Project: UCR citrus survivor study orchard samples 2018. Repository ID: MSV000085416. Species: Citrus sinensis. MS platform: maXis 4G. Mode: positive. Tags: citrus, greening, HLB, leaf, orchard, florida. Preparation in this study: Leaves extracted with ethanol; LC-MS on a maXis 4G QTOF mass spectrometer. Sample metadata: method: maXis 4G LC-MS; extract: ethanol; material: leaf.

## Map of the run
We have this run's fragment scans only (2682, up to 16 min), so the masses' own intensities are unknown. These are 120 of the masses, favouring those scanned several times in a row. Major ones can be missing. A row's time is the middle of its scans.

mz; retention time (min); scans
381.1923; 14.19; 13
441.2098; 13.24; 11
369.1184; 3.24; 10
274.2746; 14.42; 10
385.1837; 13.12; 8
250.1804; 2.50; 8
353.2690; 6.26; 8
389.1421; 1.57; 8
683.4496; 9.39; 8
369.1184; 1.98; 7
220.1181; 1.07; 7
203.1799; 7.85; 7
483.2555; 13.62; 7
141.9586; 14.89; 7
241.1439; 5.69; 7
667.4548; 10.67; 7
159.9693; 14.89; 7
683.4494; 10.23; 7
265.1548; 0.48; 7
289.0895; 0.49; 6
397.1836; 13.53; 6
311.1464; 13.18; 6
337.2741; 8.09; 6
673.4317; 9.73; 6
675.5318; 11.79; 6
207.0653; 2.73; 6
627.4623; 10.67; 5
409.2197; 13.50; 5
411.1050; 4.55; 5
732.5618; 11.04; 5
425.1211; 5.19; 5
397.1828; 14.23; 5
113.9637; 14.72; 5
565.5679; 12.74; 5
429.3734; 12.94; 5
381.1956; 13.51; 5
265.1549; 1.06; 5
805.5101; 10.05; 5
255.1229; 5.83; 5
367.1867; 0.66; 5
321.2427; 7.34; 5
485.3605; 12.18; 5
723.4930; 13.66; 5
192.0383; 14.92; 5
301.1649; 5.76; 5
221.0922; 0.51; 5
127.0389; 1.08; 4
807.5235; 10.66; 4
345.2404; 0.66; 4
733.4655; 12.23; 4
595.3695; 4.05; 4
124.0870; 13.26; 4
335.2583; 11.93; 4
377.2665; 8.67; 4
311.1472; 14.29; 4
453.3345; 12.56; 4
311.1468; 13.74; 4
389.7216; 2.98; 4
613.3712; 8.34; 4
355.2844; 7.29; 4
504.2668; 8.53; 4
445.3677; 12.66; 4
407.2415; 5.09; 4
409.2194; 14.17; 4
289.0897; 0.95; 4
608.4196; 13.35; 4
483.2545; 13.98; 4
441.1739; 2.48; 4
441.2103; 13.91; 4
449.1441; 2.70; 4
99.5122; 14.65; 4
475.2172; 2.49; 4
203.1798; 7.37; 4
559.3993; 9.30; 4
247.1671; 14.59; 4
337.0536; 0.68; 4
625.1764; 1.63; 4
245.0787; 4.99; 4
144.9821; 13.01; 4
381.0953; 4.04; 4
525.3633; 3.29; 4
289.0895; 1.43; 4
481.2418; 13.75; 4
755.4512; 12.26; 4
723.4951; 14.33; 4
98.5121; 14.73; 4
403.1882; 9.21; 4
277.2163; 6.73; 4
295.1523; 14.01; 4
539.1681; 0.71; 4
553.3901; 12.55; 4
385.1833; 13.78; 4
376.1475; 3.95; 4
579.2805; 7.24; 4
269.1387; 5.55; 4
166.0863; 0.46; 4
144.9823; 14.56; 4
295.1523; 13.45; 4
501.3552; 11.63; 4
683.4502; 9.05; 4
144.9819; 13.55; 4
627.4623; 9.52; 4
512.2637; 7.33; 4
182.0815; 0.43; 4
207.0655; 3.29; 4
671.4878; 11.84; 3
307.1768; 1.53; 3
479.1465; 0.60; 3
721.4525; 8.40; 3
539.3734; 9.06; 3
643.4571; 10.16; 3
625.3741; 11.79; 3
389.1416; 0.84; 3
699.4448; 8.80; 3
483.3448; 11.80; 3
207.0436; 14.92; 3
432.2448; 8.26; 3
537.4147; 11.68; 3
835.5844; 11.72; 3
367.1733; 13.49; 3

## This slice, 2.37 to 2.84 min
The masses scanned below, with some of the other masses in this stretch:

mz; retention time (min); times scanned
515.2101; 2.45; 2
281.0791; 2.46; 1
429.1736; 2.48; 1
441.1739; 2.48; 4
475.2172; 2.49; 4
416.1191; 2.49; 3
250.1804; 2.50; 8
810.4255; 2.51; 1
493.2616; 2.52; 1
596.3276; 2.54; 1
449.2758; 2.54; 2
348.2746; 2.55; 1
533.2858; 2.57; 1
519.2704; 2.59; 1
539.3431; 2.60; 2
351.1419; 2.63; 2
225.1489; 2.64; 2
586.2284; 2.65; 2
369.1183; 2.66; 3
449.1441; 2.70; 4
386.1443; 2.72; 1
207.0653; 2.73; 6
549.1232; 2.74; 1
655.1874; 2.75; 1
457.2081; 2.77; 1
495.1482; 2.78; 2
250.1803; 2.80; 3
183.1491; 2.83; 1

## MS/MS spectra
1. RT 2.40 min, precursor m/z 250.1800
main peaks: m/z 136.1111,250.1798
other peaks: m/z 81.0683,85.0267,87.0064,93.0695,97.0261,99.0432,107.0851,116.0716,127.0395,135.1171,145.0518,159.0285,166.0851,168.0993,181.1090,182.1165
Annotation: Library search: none. No confident formula. Mass differences fit C5H8 to 182.1165. By mass alone: 135.1171 C10H15+, 107.0851 C8H11+, 93.0695 C7H9+.

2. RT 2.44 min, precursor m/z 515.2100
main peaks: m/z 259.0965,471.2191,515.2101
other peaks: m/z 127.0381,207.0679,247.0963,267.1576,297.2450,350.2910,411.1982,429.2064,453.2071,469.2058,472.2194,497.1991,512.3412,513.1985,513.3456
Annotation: Ion formula probably C22H36NaO12+. This scan alone may not settle the call.

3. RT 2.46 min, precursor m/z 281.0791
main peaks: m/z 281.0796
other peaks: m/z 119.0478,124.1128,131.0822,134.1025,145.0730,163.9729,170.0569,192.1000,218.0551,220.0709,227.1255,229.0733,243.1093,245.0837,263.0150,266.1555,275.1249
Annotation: Ion formula probably C15H14NaO4+. This scan alone may not settle the call.

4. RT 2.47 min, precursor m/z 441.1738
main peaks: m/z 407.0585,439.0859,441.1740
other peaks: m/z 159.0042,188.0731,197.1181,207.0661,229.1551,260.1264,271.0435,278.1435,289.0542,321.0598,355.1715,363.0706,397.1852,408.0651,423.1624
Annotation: Likely formula C19H30O10 ([M+Na]+, ion C19H30NaO10+). Much of the strong signal is not assigned to this ion.

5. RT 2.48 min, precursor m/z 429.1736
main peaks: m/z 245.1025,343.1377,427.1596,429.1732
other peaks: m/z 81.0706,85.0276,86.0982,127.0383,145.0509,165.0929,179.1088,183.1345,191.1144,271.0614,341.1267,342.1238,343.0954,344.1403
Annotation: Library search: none. No confident formula. By mass alone: 145.0509 C7H5N4+.

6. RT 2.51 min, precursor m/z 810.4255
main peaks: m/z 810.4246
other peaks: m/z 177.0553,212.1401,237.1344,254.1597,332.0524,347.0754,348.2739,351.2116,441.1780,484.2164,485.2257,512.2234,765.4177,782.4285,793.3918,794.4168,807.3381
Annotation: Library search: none. No confident formula. Mass differences fit CO to 782.4285.

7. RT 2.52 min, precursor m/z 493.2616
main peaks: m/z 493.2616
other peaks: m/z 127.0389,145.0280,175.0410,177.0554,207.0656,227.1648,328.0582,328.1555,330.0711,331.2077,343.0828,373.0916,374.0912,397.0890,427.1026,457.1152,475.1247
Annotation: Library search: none. No confident formula. Mass differences fit C6H10O5 to 331.2077. By mass alone: 127.0389 C6H7O3+.

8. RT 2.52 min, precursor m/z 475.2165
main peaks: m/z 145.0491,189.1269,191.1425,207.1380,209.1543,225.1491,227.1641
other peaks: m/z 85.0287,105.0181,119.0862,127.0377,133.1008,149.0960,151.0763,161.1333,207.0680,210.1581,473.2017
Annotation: Likely formula C22H34O11 ([M+H]+, ion C22H35O11+).
Peak formulas, by exact mass:
  85.0287: C4H5O2+
  105.0181: C3H5O4+
  119.0862: C9H11+
  133.1008: C10H13+
  145.0491: C6H9O4+
  149.0960: C10H13O+
  161.1333: C12H17+
  189.1269: C13H17O+
  191.1425: C13H19O+
  207.1380: C13H19O2+
  209.1543: C13H21O2+
  225.1491: C13H21O3+
  227.1641: C13H23O3+

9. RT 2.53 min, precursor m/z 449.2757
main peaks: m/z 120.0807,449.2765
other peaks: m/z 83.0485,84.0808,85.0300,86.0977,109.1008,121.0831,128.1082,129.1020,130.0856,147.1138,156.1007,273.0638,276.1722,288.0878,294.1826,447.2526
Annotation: Likely formula C23H36N4O5 ([M+H]+, ion C23H37N4O5+). Class: Polypeptides.
Peak formulas, by exact mass:
  83.0485: C5H7O+
  84.0808: C5H10N+
  109.1008: C8H13+
  120.0807: C8H10N+
  129.1020: C6H13N2O+
  130.0856: C6H12NO2+
  294.1826: C17H26O4+•
  449.2765: C23H37N4O5+ precursor
Chance of each structure for C23H36N4O5 [M+H]+:
  CCC(C)C(NC(C)=O)C(=O)NC(Cc1ccccc1)C(=O)NC(CCCCN)C(=O)O (in silico) (0.12)
  CC(=O)NC(CC(C)C)C(=O)NC(Cc1ccccc1)C(=O)NC(CCCCN)C(=O)O (in silico) (0.08)
  none of these (0.80)

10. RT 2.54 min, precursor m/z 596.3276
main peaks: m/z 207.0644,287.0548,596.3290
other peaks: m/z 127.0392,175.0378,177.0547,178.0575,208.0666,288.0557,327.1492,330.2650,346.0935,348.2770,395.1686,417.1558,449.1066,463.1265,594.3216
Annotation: Ion formula probably C27H50NO13+. This scan alone may not settle the call.

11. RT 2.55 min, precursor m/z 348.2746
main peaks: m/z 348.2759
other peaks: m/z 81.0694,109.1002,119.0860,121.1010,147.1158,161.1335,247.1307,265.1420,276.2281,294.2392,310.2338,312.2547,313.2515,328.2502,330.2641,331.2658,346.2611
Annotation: Ion formula probably C18H38NO5+. This scan alone may not settle the call.

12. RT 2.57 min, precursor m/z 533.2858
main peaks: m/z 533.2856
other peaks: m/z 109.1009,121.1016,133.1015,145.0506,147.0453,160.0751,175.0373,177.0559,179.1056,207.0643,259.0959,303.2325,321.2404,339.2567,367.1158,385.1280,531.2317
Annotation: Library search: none. No confident formula. By mass alone: 145.0506 C7H5N4+, 133.1015 C10H13+, 121.1016 C9H13+, 109.1009 C8H13+.

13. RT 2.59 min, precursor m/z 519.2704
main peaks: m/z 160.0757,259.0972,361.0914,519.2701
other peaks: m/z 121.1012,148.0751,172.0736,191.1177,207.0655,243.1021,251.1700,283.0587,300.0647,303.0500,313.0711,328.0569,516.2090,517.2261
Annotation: Likely formula C27H38N2O8 ([M+H]+, ion C27H39N2O8+). This scan alone may not settle the call.
Peak formulas, by exact mass:
  121.1012: C9H13+
  148.0751: C9H10NO+
  160.0757: C10H10NO+
  191.1177: C11H15N2O+
  207.0655: C11H11O4+
  243.1021: C15H15O3+
  259.0972: C15H15O4+
  303.0500: C15H11O7+
  361.0914: C18H17O8+
  519.2701: C27H39N2O8+ precursor

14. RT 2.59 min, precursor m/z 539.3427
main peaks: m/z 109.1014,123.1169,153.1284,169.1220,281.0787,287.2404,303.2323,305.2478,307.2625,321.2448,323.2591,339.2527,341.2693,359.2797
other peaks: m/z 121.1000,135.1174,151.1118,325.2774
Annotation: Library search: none. No confident formula. Mass differences fit C6H12O6 to 359.2797. By mass alone: 169.1220 C10H17O2+, 151.1118 C10H15O+, 123.1169 C9H15+, 109.1014 C8H13+.

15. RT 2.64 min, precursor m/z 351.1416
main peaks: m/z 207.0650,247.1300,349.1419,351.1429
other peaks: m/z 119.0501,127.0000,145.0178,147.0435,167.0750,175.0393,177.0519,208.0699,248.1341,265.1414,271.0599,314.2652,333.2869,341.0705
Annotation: Ion formula probably C16H24NaO7+.
Peak formulas, by exact mass:
  127.0000: C3H4NaO4+
  147.0435: C9H7O2+
  175.0393: C10H7O3+
  177.0519: C8H10NaO3+
  207.0650: C11H11O4+
  247.1300: C13H20NaO3+
  265.1414: C13H22NaO4+ loss of C3H2O3
  351.1429: C16H24NaO7+ precursor

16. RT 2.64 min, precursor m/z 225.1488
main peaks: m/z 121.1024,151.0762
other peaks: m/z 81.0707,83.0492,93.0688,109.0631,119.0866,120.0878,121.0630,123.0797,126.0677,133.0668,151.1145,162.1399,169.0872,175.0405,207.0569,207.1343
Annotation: Ion formula probably C13H21O3+.

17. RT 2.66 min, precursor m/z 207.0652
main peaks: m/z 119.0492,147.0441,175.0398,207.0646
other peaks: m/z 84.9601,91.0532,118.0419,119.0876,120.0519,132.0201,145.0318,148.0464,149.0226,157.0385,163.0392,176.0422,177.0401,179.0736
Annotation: The ion is C11H11O4+. This scan alone may not settle the call.
Peak formulas, by exact mass:
  91.0532: C7H7+
  119.0492: C8H7O+ loss of C3H4O3
  147.0441: C9H7O2+ loss of C2H4O2
  149.0226: C8H5O3+ loss of C3H6O
  175.0398: C10H7O3+ loss of CH4O
  207.0646: C11H11O4+ precursor

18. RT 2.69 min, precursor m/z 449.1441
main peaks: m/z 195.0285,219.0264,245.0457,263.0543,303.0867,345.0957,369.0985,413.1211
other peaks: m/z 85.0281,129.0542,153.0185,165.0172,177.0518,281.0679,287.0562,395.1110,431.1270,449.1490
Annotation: Likely formula C22H24O10 ([M+H]+, ion C22H25O10+). Class: Flavonoids.
Peak formulas, by exact mass:
  85.0281: C4H5O2+
  129.0542: C6H9O3+
  153.0185: C7H5O4+
  165.0172: C8H5O4+
  195.0285: C9H7O5+
  263.0543: C13H11O6+
  303.0867: C16H15O6+
  345.0957: C18H17O7+
  395.1110: C22H19O7+ loss of 3 H2O
  449.1490: C22H25O10+ precursor

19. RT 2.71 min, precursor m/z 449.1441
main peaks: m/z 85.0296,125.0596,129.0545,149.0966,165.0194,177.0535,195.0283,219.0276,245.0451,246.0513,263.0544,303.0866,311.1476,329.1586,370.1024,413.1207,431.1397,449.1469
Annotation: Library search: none. No confident formula. Mass differences fit C6H10O4 to 303.0866. By mass alone: 129.0545 C6H9O3+, 125.0596 C7H9O2+.

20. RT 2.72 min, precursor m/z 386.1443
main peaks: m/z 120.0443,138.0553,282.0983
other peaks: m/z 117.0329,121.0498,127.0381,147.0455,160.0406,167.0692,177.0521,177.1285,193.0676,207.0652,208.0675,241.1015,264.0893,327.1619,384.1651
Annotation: Likely formula C17H23NO9 ([M+H]+, ion C17H24NO9+).
Peak formulas, by exact mass:
  117.0329: C8H5O+
  120.0443: C7H6NO+
  127.0381: C6H7O3+
  138.0553: C7H8NO2+
  167.0692: C9H11O3+
  207.0652: C11H11O4+

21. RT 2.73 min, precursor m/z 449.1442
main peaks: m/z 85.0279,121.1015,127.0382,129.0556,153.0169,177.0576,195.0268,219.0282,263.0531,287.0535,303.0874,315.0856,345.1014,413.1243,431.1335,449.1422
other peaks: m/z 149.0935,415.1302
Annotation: Likely formula C22H24O10 ([M+H]+, ion C22H25O10+).

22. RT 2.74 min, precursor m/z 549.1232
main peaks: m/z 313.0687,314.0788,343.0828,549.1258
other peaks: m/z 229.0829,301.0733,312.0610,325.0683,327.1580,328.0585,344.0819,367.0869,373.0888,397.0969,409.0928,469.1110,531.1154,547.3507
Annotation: Ion formula probably C25H25O14+.

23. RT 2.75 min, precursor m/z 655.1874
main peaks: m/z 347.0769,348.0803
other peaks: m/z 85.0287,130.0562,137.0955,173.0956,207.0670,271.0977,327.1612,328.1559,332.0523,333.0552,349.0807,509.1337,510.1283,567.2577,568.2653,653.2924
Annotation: The ion is C29H35O17+. This scan alone may not settle the call.
Peak formulas, by exact mass:
  85.0287: C4H5O2+
  332.0523: C16H12O8+•
  347.0769: C17H15O8+

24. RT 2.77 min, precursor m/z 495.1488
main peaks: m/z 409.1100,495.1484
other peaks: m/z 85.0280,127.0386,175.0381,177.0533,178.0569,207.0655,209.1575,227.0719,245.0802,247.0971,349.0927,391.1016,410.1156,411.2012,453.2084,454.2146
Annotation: Tentatively COc1cc(C=CC(=O)OCC2OC(OC(C)(C)C(=O)O)C(O)C(O)C2O)cc(OC)c1O or a related isomer (C21H28O12, [M+Na]+).
Peak formulas, by exact mass:
  85.0280: C4H5O2+
  127.0386: C6H7O3+
  175.0381: C10H7O3+
  207.0655: C11H11O4+
  245.0802: C14H13O4+
  247.0971: C14H15O4+
  349.0927: C17H17O8+
  391.1016: C19H19O9+
  409.1100: C17H22NaO10+ loss of C4H6O2
  495.1484: C21H28NaO12+ precursor

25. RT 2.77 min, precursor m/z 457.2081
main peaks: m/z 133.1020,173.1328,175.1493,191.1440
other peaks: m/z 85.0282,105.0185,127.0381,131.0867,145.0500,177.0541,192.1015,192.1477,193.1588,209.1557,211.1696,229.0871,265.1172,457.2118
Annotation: Ion formula probably C22H33O10+. This scan alone may not settle the call.

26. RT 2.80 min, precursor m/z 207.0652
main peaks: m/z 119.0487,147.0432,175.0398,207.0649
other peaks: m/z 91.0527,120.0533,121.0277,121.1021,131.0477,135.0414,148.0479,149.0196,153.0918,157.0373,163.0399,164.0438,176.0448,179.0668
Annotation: Tentatively Sinapic acid, COc1cc(C=CC(=O)O)cc(OC)c1O (C11H12O5, [M+H-H2O]+). This scan alone may not settle the call.
Peak formulas, by exact mass:
  119.0487: C8H7O+ loss of C3H4O3
  147.0432: C9H7O2+ loss of C2H4O2
  175.0398: C10H7O3+ loss of CH4O
  207.0649: C11H11O4+ precursor
Chance of each structure for C11H12O5 [M+H-H2O]+:
  Sinapic acid, COc1cc(C=CC(=O)O)cc(OC)c1O (0.55)
  none of these (0.45)

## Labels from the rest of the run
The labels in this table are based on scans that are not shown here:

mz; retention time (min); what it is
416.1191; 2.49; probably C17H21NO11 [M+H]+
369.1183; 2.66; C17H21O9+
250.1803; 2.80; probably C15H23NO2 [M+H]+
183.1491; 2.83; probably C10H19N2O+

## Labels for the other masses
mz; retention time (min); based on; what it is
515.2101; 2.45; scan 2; tentatively C22H36NaO12+
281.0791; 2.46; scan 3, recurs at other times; tentatively C15H14NaO4+ (perhaps background, or a peak's tail)
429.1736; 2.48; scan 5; unknown
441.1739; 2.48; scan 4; probably C19H30O10 [M+Na]+ (the spectrum may be mixed)
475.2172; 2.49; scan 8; probably C22H34O11 [M+H]+
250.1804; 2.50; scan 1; unknown
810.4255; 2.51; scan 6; unknown
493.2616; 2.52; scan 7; unknown
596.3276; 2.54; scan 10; tentatively C27H50NO13+
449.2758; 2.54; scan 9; probably C23H36N4O5 [M+H]+
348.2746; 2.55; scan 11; tentatively C18H38NO5+
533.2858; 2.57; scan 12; unknown
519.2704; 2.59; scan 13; probably C27H38N2O8 [M+H]+
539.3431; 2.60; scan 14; unknown
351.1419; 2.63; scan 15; tentatively C16H24NaO7+
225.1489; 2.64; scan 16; tentatively C13H21O3+
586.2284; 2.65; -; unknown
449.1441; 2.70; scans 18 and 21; probably C22H24O10 [M+H]+
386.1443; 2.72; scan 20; probably C17H23NO9 [M+H]+
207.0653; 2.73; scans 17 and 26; tentatively Sinapic acid, C11H12O5 [M+H-H2O]+
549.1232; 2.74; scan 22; tentatively C25H25O14+
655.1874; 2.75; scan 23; probably C29H35O17+
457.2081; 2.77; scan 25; tentatively C22H33O10+
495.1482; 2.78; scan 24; tentatively COc1cc(C=CC(=O)OCC2OC(OC(C)(C)C(=O)O)C(O)C(O)C2O)cc(OC)c1O or an isomer, C21H28O12 [M+Na]+